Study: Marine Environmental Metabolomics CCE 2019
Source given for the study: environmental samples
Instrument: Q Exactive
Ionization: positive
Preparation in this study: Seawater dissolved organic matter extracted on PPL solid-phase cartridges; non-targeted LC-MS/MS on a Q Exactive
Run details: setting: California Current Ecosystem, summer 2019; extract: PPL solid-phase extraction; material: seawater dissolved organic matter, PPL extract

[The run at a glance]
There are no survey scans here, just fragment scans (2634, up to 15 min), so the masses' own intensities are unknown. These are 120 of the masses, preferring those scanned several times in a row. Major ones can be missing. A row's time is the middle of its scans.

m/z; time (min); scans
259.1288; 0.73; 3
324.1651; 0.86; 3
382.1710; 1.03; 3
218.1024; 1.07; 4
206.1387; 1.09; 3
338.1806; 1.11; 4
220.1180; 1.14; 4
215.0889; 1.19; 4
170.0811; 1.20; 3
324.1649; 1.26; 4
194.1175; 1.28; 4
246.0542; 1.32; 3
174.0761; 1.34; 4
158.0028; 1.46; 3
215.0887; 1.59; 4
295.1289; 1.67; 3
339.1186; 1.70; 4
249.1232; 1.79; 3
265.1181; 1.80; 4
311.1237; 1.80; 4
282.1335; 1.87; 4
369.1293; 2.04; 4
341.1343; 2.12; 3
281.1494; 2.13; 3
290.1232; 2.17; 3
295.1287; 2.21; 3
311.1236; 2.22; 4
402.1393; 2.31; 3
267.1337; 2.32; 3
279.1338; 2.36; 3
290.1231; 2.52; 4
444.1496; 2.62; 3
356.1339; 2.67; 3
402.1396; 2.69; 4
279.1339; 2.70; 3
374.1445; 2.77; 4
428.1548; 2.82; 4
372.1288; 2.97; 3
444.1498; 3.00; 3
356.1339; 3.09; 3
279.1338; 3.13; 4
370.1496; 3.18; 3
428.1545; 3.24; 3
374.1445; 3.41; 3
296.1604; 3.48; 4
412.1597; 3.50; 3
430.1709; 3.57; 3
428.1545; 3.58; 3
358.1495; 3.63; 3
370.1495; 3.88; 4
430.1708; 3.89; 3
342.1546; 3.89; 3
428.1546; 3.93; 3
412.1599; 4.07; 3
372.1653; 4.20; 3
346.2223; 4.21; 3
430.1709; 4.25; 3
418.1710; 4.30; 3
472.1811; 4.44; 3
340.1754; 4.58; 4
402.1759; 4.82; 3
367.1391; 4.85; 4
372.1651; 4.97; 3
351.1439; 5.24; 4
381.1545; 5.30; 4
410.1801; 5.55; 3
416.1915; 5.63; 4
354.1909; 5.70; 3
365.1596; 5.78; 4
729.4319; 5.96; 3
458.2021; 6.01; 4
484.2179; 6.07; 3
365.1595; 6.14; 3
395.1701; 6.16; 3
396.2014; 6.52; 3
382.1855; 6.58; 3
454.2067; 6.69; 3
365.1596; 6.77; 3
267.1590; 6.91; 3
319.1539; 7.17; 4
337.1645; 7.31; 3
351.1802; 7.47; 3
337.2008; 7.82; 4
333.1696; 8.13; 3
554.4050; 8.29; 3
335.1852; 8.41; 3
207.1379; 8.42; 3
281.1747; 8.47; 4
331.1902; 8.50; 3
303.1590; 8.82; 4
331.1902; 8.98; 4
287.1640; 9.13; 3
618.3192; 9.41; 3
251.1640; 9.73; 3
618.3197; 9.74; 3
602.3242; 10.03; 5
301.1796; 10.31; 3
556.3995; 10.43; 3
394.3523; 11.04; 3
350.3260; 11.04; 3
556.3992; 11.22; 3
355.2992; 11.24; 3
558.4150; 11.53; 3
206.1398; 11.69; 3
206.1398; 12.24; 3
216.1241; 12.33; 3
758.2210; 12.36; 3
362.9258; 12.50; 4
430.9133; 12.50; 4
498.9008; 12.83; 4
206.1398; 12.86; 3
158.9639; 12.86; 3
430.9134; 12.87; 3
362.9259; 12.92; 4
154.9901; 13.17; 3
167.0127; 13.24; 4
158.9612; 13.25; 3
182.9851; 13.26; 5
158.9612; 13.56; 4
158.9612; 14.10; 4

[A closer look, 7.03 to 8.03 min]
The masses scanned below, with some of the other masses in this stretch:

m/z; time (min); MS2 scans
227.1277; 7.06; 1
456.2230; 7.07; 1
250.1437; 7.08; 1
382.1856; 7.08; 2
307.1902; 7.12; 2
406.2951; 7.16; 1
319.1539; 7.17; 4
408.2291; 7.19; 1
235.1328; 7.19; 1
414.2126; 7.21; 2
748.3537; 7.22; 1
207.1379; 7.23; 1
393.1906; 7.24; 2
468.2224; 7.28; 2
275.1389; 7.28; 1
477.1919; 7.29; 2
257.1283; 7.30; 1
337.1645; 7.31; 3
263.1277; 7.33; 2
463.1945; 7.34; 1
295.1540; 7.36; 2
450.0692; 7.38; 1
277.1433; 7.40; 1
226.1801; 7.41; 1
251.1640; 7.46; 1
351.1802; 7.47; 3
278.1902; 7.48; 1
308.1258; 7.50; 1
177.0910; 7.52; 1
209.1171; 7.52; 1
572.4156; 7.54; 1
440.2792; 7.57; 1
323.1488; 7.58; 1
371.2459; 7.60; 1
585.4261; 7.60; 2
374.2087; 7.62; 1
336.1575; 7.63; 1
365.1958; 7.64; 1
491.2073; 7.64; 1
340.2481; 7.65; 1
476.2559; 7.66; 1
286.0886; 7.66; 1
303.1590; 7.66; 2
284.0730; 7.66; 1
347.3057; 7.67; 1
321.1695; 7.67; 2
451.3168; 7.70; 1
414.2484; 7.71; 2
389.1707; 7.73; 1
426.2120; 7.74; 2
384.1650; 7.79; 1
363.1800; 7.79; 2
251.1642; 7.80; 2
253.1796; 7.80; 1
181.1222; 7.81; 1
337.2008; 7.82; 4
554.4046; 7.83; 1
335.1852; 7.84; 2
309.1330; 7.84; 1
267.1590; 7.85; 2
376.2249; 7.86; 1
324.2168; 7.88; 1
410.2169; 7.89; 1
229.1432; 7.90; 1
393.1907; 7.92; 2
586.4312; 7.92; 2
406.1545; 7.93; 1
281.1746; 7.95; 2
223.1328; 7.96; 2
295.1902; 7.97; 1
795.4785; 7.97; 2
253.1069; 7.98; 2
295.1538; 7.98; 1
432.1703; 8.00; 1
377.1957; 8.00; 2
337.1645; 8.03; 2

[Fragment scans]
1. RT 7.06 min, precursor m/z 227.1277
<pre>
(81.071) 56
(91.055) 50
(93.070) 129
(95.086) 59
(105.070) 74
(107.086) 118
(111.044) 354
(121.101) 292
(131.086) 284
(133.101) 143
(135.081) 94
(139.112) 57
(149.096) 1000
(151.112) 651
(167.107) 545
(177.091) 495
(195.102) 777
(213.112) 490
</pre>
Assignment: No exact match. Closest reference: Methyl jasmonate, CCC=CCC1C(=O)CCC1CC(=O)OC ([M+H]+ 225.1485), shifted by +1.9793 (+O -CH2). That gives C12H18O4 ([M+H]+). The scaffold is a hypothesis.
Peak assignments:
- m/z 195.102 C11H15O3+ loss of CH4O
- m/z 177.091 C11H13O2+
- m/z 167.107 C10H15O2+ loss of C2H4O2
- m/z 151.112 C10H15O+ loss of C2H4O3
- m/z 149.096 C10H13O+ loss of C2H6O3
- m/z 135.081 C9H11O+ loss of C3H8O3
- m/z 131.086 C10H11+
- m/z 121.101 C9H13+
- m/z 111.044 C6H7O2+
- m/z 107.086 C8H11+
- m/z 105.070 C8H9+
- m/z 95.086 C7H11+
- m/z 93.070 C7H9+
- m/z 91.055 C7H7+
- m/z 81.071 C6H9+

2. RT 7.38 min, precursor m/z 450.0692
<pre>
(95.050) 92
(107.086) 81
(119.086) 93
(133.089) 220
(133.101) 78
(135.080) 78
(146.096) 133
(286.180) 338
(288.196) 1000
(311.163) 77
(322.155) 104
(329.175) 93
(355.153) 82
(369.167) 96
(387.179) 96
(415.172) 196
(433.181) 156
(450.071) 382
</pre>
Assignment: Small ions: 146.096 C10H12N+, 135.080 C9H11O+, 119.086 C9H11+, 107.086 C8H11+, 95.050 C6H7O+.

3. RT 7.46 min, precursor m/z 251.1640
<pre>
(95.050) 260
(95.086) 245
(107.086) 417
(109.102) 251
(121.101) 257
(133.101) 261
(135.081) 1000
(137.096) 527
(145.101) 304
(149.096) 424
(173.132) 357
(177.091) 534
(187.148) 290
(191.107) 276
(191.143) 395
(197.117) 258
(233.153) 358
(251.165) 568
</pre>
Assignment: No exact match. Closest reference: 5-hydroxyculmorin, CC1(C)C(O)CCC2(C)C3C(O)CC2(C)C(O)C31 ([M+H-H2O]+ 237.1849), shifted by +13.9793 (+O -H2). That gives C15H23O3+. Treat the relationship as a lead only.
Peak assignments:
- m/z 251.165 C15H23O3+ precursor
- m/z 233.153 C15H21O2+ loss of H2O
- m/z 191.143 C13H19O+ loss of C2H4O2
- m/z 191.107 C12H15O2+ loss of C3H8O
- m/z 177.091 C11H13O2+ loss of C4H10O
- m/z 173.132 C13H17+ loss of C2H6O3
- m/z 149.096 C10H13O+
- m/z 137.096 C9H13O+
- m/z 135.081 C9H11O+
- m/z 121.101 C9H13+
- m/z 109.102 C8H13+
- m/z 107.086 C8H11+
- m/z 95.086 C7H11+
- m/z 95.050 C6H7O+

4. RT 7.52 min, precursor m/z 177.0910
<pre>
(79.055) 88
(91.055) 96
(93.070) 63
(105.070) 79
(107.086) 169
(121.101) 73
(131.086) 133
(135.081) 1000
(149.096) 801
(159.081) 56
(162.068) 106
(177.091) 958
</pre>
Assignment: Composition C11H13O2+; not identified further.
Peak assignments:
- m/z 177.091 C11H13O2+ precursor
- m/z 162.068 C10H10O2+•
- m/z 159.081 C11H11O+ loss of H2O
- m/z 149.096 C10H13O+ loss of CO
- m/z 135.081 C9H11O+ loss of C2H2O
- m/z 131.086 C10H11+ loss of CH2O2
- m/z 121.101 C9H13+ loss of C2O2
- m/z 107.086 C8H11+ loss of C3H2O2
- m/z 105.070 C8H9+ loss of C3H4O2
- m/z 93.070 C7H9+ loss of C4H4O2
- m/z 91.055 C7H7+ loss of C4H6O2
- m/z 79.055 C6H7+ loss of C5H6O2

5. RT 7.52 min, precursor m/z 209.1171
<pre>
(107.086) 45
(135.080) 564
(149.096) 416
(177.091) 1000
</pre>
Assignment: Level 3: related to the [M+H-H2O]+ ion of Methyl jasmonate, CCC=CCC1C(=O)CCC1CC(=O)OC, with +O -CH2 (+1.9793 Da). Ion formula C12H17O3+. The link is tentative.
Peak assignments:
- m/z 177.091 C11H13O2+ loss of CH4O
- m/z 149.096 C10H13O+ loss of C2H4O2
- m/z 135.080 C9H11O+ loss of C3H6O2
- m/z 107.086 C8H11+

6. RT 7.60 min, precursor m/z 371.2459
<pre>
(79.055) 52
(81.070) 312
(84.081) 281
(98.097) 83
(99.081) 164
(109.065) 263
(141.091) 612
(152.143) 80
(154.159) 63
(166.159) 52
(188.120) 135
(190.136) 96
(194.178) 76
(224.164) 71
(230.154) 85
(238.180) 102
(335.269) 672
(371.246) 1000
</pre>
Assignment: Mass differences fit HCl to 335.269. Small ions: 166.159 C11H20N+, 154.159 C10H20N+, 152.143 C10H18N+, 141.091 C8H13O2+, 109.065 C7H9O+, 99.081 C6H11O+, 98.097 C6H12N+, 84.081 C5H10N+, 81.070 C6H9+, 79.055 C6H7+. Possible markers: 84.081 (lysine or pipecolate immonium).

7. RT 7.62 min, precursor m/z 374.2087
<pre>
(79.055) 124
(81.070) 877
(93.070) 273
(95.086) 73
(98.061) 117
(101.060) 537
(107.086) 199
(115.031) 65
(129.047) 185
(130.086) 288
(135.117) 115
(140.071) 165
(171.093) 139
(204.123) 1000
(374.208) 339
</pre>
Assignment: Ranked ion formulas (unconfirmed): C18H33NO5P+ 0.16. Small ions: 140.071 C7H10NO2+, 135.117 C10H15+, 130.086 C6H12NO2+, 107.086 C8H11+, 101.060 C5H9O2+, 98.061 C5H8NO+, 95.086 C7H11+, 93.070 C7H9+, 81.070 C6H9+, 79.055 C6H7+.

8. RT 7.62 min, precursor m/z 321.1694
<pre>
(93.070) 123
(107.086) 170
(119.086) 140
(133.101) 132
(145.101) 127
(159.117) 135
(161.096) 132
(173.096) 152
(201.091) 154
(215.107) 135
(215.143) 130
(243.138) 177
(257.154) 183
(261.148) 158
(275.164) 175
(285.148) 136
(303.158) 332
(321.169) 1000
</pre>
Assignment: Ion C18H25O5+, likely [M+H]+ of C18H24O5; structure open.
Peak assignments:
- m/z 321.169 C18H25O5+ precursor
- m/z 275.164 C17H23O3+ loss of CH2O2
- m/z 261.148 C16H21O3+ loss of C2H4O2
- m/z 257.154 C17H21O2+ loss of CH2O2 + H2O
- m/z 243.138 C16H19O2+ loss of C2H6O3
- m/z 215.143 C15H19O+
- m/z 215.107 C14H15O2+
- m/z 201.091 C13H13O2+
- m/z 173.096 C12H13O+
- m/z 161.096 C11H13O+
- m/z 159.117 C12H15+
- m/z 119.086 C9H11+
- m/z 107.086 C8H11+
- m/z 93.070 C7H9+

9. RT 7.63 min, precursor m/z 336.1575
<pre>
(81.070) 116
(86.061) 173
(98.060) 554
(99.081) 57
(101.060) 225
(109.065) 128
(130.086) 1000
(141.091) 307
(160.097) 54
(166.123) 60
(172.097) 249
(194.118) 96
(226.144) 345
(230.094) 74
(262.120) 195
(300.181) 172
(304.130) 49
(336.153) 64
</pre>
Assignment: Ranked ion formulas (unconfirmed): C14H27NO6P+ 0.43. Mass differences fit HCl to 300.181. Small ions: 166.123 C10H16NO+, 160.097 C7H14NO3+, 141.091 C8H13O2+, 130.086 C6H12NO2+, 109.065 C7H9O+, 101.060 C5H9O2+, 99.081 C6H11O+, 98.060 C5H8NO+, 86.061 C4H8NO+, 81.070 C6H9+.

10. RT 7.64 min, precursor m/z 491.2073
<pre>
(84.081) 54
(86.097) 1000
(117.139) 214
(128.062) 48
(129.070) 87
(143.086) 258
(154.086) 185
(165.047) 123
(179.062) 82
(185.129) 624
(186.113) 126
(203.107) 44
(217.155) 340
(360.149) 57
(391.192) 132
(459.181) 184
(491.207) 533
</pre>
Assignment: Ion formula probably C23H37Cl2N2O5+.
Peak assignments:
- m/z 491.207 C23H37Cl2N2O5+ precursor
- m/z 459.181 C22H33Cl2N2O4+ loss of CH4O
- m/z 391.192 C19H33Cl2N2O2+
- m/z 360.149 C18H28Cl2NO2+
- m/z 217.155 C10H21N2O3+
- m/z 203.107 C13H15O2+
- m/z 186.113 C9H16NO3+
- m/z 185.129 C9H17N2O2+
- m/z 179.062 C11H12Cl+
- m/z 165.047 C10H10Cl+
- m/z 154.086 C8H12NO2+
- m/z 143.086 C11H11+
- m/z 129.070 C10H9+
- m/z 117.139 C6H17N2+
- m/z 86.097 C5H12N+
- m/z 84.081 C5H10N+

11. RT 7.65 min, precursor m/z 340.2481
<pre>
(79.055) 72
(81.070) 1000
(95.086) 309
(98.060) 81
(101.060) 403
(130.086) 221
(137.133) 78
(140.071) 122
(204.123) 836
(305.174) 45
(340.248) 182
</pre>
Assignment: Ion C19H34NO4+, likely [M+H]+ of C19H33NO4; structure open.
Peak assignments:
- m/z 340.248 C19H34NO4+ precursor
- m/z 204.123 C9H18NO4+
- m/z 140.071 C7H10NO2+
- m/z 137.133 C10H17+
- m/z 130.086 C6H12NO2+
- m/z 101.060 C5H9O2+
- m/z 98.060 C5H8NO+
- m/z 95.086 C7H11+
- m/z 81.070 C6H9+
- m/z 79.055 C6H7+

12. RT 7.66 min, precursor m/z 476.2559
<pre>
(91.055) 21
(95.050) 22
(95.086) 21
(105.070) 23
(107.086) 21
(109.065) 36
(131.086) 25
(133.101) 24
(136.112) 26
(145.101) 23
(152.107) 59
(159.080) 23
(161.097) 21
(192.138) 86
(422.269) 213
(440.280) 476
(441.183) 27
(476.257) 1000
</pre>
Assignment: Mass differences fit HCl to 440.280. Small ions: 152.107 C9H14NO+, 136.112 C9H14N+, 131.086 C10H11+, 109.065 C7H9O+.

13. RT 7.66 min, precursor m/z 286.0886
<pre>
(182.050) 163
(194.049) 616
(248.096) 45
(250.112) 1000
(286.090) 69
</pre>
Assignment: Ion C11H17ClN5S+, likely [M+H]+ of C11H16ClN5S; structure open.
Peak assignments:
- m/z 286.090 C11H17ClN5S+ precursor
- m/z 250.112 C11H16N5S+ loss of HCl
- m/z 194.049 C7H8N5S+ loss of C4H9Cl
- m/z 182.050 C6H8N5S+

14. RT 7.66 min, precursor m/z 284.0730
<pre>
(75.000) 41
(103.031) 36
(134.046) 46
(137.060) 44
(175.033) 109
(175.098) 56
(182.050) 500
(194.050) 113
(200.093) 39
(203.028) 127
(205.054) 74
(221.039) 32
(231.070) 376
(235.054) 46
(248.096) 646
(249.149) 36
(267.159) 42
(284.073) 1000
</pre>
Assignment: Ion C11H15ClN5S+, likely [M+H]+ of C11H14ClN5S; structure open.
Peak assignments:
- m/z 284.073 C11H15ClN5S+ precursor
- m/z 248.096 C11H14N5S+ loss of HCl
- m/z 205.054 C9H9N4S+ loss of C2H6ClN
- m/z 203.028 C7H10ClN3S+•
- m/z 200.093 C10H10N5+
- m/z 194.050 C7H8N5S+ loss of C4H7Cl
- m/z 182.050 C6H8N5S+
- m/z 175.098 C9H11N4+
- m/z 175.033 C9H7N2S+
- m/z 134.046 C5H4N5+
- m/z 103.031 C5H8Cl+

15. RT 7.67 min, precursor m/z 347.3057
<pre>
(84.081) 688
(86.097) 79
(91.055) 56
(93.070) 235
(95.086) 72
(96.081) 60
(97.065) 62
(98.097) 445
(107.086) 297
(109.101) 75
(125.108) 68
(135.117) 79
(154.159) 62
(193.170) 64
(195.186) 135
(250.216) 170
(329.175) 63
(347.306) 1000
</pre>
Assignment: Ranked ion formulas (unconfirmed): C22H39N2O+ 0.71. If right, neutral C22H38N2O, [M+H]+. Assuming C22H39N2O+: fragments: 250.216 C16H28NO+, 195.186 C12H23N2+, 193.170 C12H21N2+, 154.159 C10H20N+, 135.117 C10H15+, 125.108 C7H13N2+, 109.101 C8H13+, 107.086 C8H11+, 98.097 C6H12N+, 97.065 C6H9O+, 96.081 C6H10N+, 95.086 C7H11+, 93.070 C7H9+, 91.055 C7H7+, 86.097 C5H12N+, 84.081 C5H10N+.

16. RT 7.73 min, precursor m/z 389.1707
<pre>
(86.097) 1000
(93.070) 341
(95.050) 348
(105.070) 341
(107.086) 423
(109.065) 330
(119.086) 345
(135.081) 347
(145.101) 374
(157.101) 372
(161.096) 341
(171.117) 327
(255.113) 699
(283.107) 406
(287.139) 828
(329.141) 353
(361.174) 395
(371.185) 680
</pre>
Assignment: Ion C20H25N2O6+, likely [M+H]+ of C20H24N2O6; structure open. A better scan would help confirm this.
Peak assignments:
- m/z 287.139 C16H19N2O3+
- m/z 255.113 C15H15N2O2+
- m/z 171.117 C13H15+
- m/z 161.096 C11H13O+
- m/z 135.081 C9H11O+
- m/z 119.086 C9H11+
- m/z 109.065 C7H9O+
- m/z 107.086 C8H11+
- m/z 105.070 C8H9+
- m/z 95.050 C6H7O+
- m/z 93.070 C7H9+
- m/z 86.097 C5H12N+

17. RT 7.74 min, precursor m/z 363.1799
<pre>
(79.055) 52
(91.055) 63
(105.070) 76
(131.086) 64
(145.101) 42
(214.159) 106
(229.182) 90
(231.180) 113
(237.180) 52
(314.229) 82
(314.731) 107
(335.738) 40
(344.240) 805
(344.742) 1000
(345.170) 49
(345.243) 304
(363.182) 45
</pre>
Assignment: Ion C20H27O6+, likely [M+H]+ of C20H26O6; structure open. Some main peaks are unassigned, so the spectrum may be mixed.

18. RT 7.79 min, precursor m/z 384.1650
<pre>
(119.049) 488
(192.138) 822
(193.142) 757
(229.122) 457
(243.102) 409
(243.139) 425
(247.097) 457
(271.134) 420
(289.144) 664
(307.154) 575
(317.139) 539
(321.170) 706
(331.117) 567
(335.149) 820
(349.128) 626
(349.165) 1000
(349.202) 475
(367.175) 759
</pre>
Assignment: Ion formula probably C18H26NO8+.
Peak assignments:
- m/z 349.128 C18H21O7+ loss of H2O + NH3
- m/z 331.117 C18H19O6+ loss of 2 H2O + NH3
- m/z 307.154 C17H23O5+ loss of CH3NO3
- m/z 289.144 C17H21O4+ loss of CH5NO4
- m/z 271.134 C17H19O3+
- m/z 247.097 C14H15O4+
- m/z 243.139 C16H19O2+
- m/z 243.102 C15H15O3+
- m/z 229.122 C15H17O2+
- m/z 192.138 C12H18NO+
- m/z 119.049 C8H7O+

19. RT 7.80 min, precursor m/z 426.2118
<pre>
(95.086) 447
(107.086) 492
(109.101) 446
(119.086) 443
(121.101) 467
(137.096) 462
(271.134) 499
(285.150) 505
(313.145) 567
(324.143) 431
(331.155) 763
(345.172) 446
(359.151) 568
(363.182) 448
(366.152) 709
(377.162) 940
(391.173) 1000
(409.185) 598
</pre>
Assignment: Ion C21H32NO8+, likely [M+NH4]+ of C21H28O8; structure open.
Peak assignments:
- m/z 409.185 C21H29O8+ loss of NH3
- m/z 377.162 C20H25O7+
- m/z 363.182 C20H27O6+ loss of CH5NO2
- m/z 359.151 C20H23O6+
- m/z 345.172 C20H25O5+
- m/z 331.155 C19H23O5+
- m/z 313.145 C19H21O4+
- m/z 285.150 C18H21O3+
- m/z 137.096 C9H13O+
- m/z 121.101 C9H13+
- m/z 119.086 C9H11+
- m/z 109.101 C8H13+
- m/z 107.086 C8H11+
- m/z 95.086 C7H11+

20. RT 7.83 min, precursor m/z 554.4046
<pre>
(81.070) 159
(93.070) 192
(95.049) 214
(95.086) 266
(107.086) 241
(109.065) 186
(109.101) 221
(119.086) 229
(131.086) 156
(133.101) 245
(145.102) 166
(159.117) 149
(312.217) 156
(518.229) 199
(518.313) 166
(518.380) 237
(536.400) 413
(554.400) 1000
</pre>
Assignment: Small ions: 159.117 C12H15+, 131.086 C10H11+, 119.086 C9H11+, 109.101 C8H13+, 109.065 C7H9O+, 107.086 C8H11+, 95.086 C7H11+, 95.049 C6H7O+, 93.070 C7H9+, 81.070 C6H9+.

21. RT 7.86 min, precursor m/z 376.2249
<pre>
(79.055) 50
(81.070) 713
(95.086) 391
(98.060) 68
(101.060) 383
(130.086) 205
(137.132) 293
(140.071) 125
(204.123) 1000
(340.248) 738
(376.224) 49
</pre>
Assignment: Mass differences fit HCl to 340.248. Small ions: 140.071 C7H10NO2+, 137.132 C10H17+, 130.086 C6H12NO2+, 101.060 C5H9O2+, 98.060 C5H8NO+, 95.086 C7H11+, 81.070 C6H9+, 79.055 C6H7+.

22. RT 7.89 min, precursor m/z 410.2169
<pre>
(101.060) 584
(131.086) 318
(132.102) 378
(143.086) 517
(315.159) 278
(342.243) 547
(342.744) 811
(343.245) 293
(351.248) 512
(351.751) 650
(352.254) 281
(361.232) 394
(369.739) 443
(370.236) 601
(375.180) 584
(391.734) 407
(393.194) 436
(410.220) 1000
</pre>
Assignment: Composition C21H32NO7+; not identified further.
Peak assignments:
- m/z 410.220 C21H32NO7+ precursor
- m/z 375.180 C21H27O6+ loss of H2O + NH3
- m/z 315.159 C19H23O4+
- m/z 143.086 C11H11+
- m/z 131.086 C10H11+
- m/z 101.060 C5H9O2+

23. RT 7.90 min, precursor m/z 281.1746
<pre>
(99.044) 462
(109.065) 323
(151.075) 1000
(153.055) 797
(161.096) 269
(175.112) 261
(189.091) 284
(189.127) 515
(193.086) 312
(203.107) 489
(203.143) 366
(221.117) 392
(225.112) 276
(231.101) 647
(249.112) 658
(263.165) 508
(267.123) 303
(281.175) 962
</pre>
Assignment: Ion C16H25O4+, likely [M+H]+ of C16H24O4; structure open.
Peak assignments:
- m/z 281.175 C16H25O4+ precursor
- m/z 263.165 C16H23O3+ loss of H2O
- m/z 225.112 C12H17O4+ loss of C4H8
- m/z 221.117 C13H17O3+ loss of C3H8O
- m/z 203.143 C14H19O+ loss of C2H6O3
- m/z 203.107 C13H15O2+
- m/z 193.086 C11H13O3+ loss of C5H12O
- m/z 189.127 C13H17O+ loss of C3H8O3
- m/z 175.112 C12H15O+
- m/z 161.096 C11H13O+
- m/z 153.055 C8H9O3+
- m/z 151.075 C9H11O2+
- m/z 109.065 C7H9O+
- m/z 99.044 C5H7O2+

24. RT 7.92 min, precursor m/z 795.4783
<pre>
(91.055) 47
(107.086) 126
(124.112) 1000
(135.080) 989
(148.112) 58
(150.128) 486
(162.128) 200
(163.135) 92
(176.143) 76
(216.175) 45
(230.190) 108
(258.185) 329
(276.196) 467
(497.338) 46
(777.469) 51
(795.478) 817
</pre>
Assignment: Small ions: 162.128 C11H16N+, 150.128 C10H16N+, 148.112 C10H14N+, 135.080 C9H11O+, 124.112 C8H14N+, 107.086 C8H11+.

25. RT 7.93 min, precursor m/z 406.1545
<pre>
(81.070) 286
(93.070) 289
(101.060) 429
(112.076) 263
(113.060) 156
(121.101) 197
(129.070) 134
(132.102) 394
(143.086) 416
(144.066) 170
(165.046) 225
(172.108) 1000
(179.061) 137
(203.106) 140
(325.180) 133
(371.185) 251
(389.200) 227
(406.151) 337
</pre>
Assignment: Ranked ion formulas (unconfirmed): C18H24N5O4S+ 0.12. Small ions: 172.108 C7H14N3O2+, 144.066 C6H10NO3+, 143.086 C11H11+, 132.102 C6H14NO2+, 129.070 C10H9+, 121.101 C9H13+, 113.060 C6H9O2+, 112.076 C6H10NO+, 101.060 C5H9O2+, 93.070 C7H9+, 81.070 C6H9+.

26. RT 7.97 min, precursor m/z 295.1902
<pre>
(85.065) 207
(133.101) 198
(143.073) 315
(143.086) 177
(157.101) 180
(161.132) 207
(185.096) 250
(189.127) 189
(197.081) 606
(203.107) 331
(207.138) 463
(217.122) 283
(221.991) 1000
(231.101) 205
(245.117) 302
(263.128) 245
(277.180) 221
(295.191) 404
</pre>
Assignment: Composition C17H27O4+; not identified further.
Peak assignments:
- m/z 295.191 C17H27O4+ precursor
- m/z 277.180 C17H25O3+ loss of H2O
- m/z 217.122 C14H17O2+
- m/z 207.138 C13H19O2+ loss of C4H8O2
- m/z 197.081 C10H13O4+ loss of C7H14
- m/z 189.127 C13H17O+
- m/z 161.132 C12H17+
- m/z 143.086 C11H11+
- m/z 85.065 C5H9O+

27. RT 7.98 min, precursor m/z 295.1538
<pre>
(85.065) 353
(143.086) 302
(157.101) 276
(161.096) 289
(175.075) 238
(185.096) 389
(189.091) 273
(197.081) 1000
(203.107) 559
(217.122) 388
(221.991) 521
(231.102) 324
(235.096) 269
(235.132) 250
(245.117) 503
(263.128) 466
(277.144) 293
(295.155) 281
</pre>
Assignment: Ion C16H23O5+, likely [M+H]+ of C16H22O5; structure open.
Structure candidates for C16H22O5 [M+H]+, most likely first:
- COC1=C(OC)C(=O)C(CC=C(C)CCCO)=C(C)C1=O, p=0.21
- not listed, p=0.79
Peak assignments:
- m/z 295.155 C16H23O5+ precursor
- m/z 277.144 C16H21O4+ loss of H2O
- m/z 263.128 C15H19O4+ loss of CH4O
- m/z 245.117 C15H17O3+
- m/z 235.132 C14H19O3+ loss of C2H4O2
- m/z 235.096 C13H15O4+ loss of C3H8O
- m/z 231.102 C14H15O3+
- m/z 217.122 C14H17O2+ loss of C2H6O3
- m/z 203.107 C13H15O2+ loss of C3H8O3
- m/z 197.081 C10H13O4+ loss of C6H10O
- m/z 189.091 C12H13O2+
- m/z 185.096 C13H13O+
- m/z 175.075 C11H11O2+
- m/z 161.096 C11H13O+
- m/z 143.086 C11H11+
- m/z 85.065 C5H9O+

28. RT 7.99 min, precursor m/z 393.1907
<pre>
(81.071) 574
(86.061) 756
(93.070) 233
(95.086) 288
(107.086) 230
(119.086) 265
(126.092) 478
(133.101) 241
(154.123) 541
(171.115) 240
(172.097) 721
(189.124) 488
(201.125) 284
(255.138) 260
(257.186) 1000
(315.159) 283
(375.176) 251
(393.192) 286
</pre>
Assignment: Ion formula probably C21H29O7+.
Peak assignments:
- m/z 393.192 C21H29O7+ precursor
- m/z 315.159 C19H23O4+ loss of C2H6O3
- m/z 255.138 C17H19O2+
- m/z 119.086 C9H11+
- m/z 107.086 C8H11+
- m/z 95.086 C7H11+
- m/z 93.070 C7H9+
- m/z 81.071 C6H9+

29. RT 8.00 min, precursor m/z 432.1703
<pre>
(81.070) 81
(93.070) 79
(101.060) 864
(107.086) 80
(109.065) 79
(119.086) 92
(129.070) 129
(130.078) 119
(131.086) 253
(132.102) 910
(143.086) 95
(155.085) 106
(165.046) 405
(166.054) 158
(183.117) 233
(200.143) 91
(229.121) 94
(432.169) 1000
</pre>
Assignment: Small ions: 155.085 C12H11+, 143.086 C11H11+, 132.102 C6H14NO2+, 131.086 C10H11+, 129.070 C10H9+, 119.086 C9H11+, 109.065 C7H9O+, 107.086 C8H11+, 101.060 C5H9O2+, 93.070 C7H9+, 81.070 C6H9+.

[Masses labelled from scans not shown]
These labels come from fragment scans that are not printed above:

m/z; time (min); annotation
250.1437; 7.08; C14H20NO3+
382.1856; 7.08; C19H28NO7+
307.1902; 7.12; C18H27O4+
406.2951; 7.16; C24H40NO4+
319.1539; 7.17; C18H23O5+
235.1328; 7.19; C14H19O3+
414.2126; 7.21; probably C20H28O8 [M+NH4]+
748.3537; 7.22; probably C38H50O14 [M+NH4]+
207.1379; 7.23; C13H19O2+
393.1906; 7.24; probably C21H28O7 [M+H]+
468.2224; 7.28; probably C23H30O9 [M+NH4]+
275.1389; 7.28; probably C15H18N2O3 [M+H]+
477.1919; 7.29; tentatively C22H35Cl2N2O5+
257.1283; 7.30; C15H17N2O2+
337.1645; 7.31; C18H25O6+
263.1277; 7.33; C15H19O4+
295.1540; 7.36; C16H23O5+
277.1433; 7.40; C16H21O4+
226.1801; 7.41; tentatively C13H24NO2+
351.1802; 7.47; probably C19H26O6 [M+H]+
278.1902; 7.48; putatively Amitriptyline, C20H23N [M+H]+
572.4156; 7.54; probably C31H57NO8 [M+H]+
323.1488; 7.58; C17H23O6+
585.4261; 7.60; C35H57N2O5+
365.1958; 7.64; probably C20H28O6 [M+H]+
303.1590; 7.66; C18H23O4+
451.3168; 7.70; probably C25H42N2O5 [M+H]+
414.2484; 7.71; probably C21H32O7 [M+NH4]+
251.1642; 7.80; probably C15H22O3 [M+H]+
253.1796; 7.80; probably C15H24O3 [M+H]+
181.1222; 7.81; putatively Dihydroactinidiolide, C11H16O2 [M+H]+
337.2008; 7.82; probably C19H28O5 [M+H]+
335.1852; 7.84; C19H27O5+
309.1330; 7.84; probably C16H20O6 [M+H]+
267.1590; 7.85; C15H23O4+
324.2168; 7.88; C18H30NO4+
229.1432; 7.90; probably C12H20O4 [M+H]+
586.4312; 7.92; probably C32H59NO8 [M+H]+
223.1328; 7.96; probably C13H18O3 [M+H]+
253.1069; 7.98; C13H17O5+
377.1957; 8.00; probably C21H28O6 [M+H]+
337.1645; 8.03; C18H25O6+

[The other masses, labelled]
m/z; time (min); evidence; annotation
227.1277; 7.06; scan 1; probably C12H18O4 [M+H]+
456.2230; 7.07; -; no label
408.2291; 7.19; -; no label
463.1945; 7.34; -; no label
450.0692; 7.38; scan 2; no label
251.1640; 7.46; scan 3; C15H23O3+
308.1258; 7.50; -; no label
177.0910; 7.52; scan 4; C11H13O2+
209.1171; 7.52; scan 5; C12H17O3+
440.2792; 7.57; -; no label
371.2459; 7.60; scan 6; no label
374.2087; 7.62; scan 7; no label
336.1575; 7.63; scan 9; no label
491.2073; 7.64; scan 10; tentatively C23H37Cl2N2O5+
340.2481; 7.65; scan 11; probably C19H33NO4 [M+H]+
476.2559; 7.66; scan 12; no label
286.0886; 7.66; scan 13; probably C11H16ClN5S [M+H]+
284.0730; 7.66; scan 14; probably C11H14ClN5S [M+H]+
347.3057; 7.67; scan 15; no label
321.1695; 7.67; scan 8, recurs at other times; probably C18H24O5 [M+H]+ (perhaps background, or a peak's tail)
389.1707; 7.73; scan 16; probably C20H24N2O6 [M+H]+
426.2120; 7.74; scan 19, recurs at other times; probably C21H28O8 [M+NH4]+ (perhaps background, or a peak's tail)
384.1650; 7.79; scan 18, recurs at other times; tentatively C18H26NO8+ (perhaps background, or a peak's tail)
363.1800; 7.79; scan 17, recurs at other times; probably C20H26O6 [M+H]+ (the spectrum may be mixed) (perhaps background, or a peak's tail)
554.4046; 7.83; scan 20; no label
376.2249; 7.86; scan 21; no label
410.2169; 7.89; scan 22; C21H32NO7+
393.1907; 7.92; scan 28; tentatively C21H29O7+
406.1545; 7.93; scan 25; no label
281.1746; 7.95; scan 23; probably C16H24O4 [M+H]+
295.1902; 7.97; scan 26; C17H27O4+
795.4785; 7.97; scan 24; no label
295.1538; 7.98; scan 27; probably C16H22O5 [M+H]+
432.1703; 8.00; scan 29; no label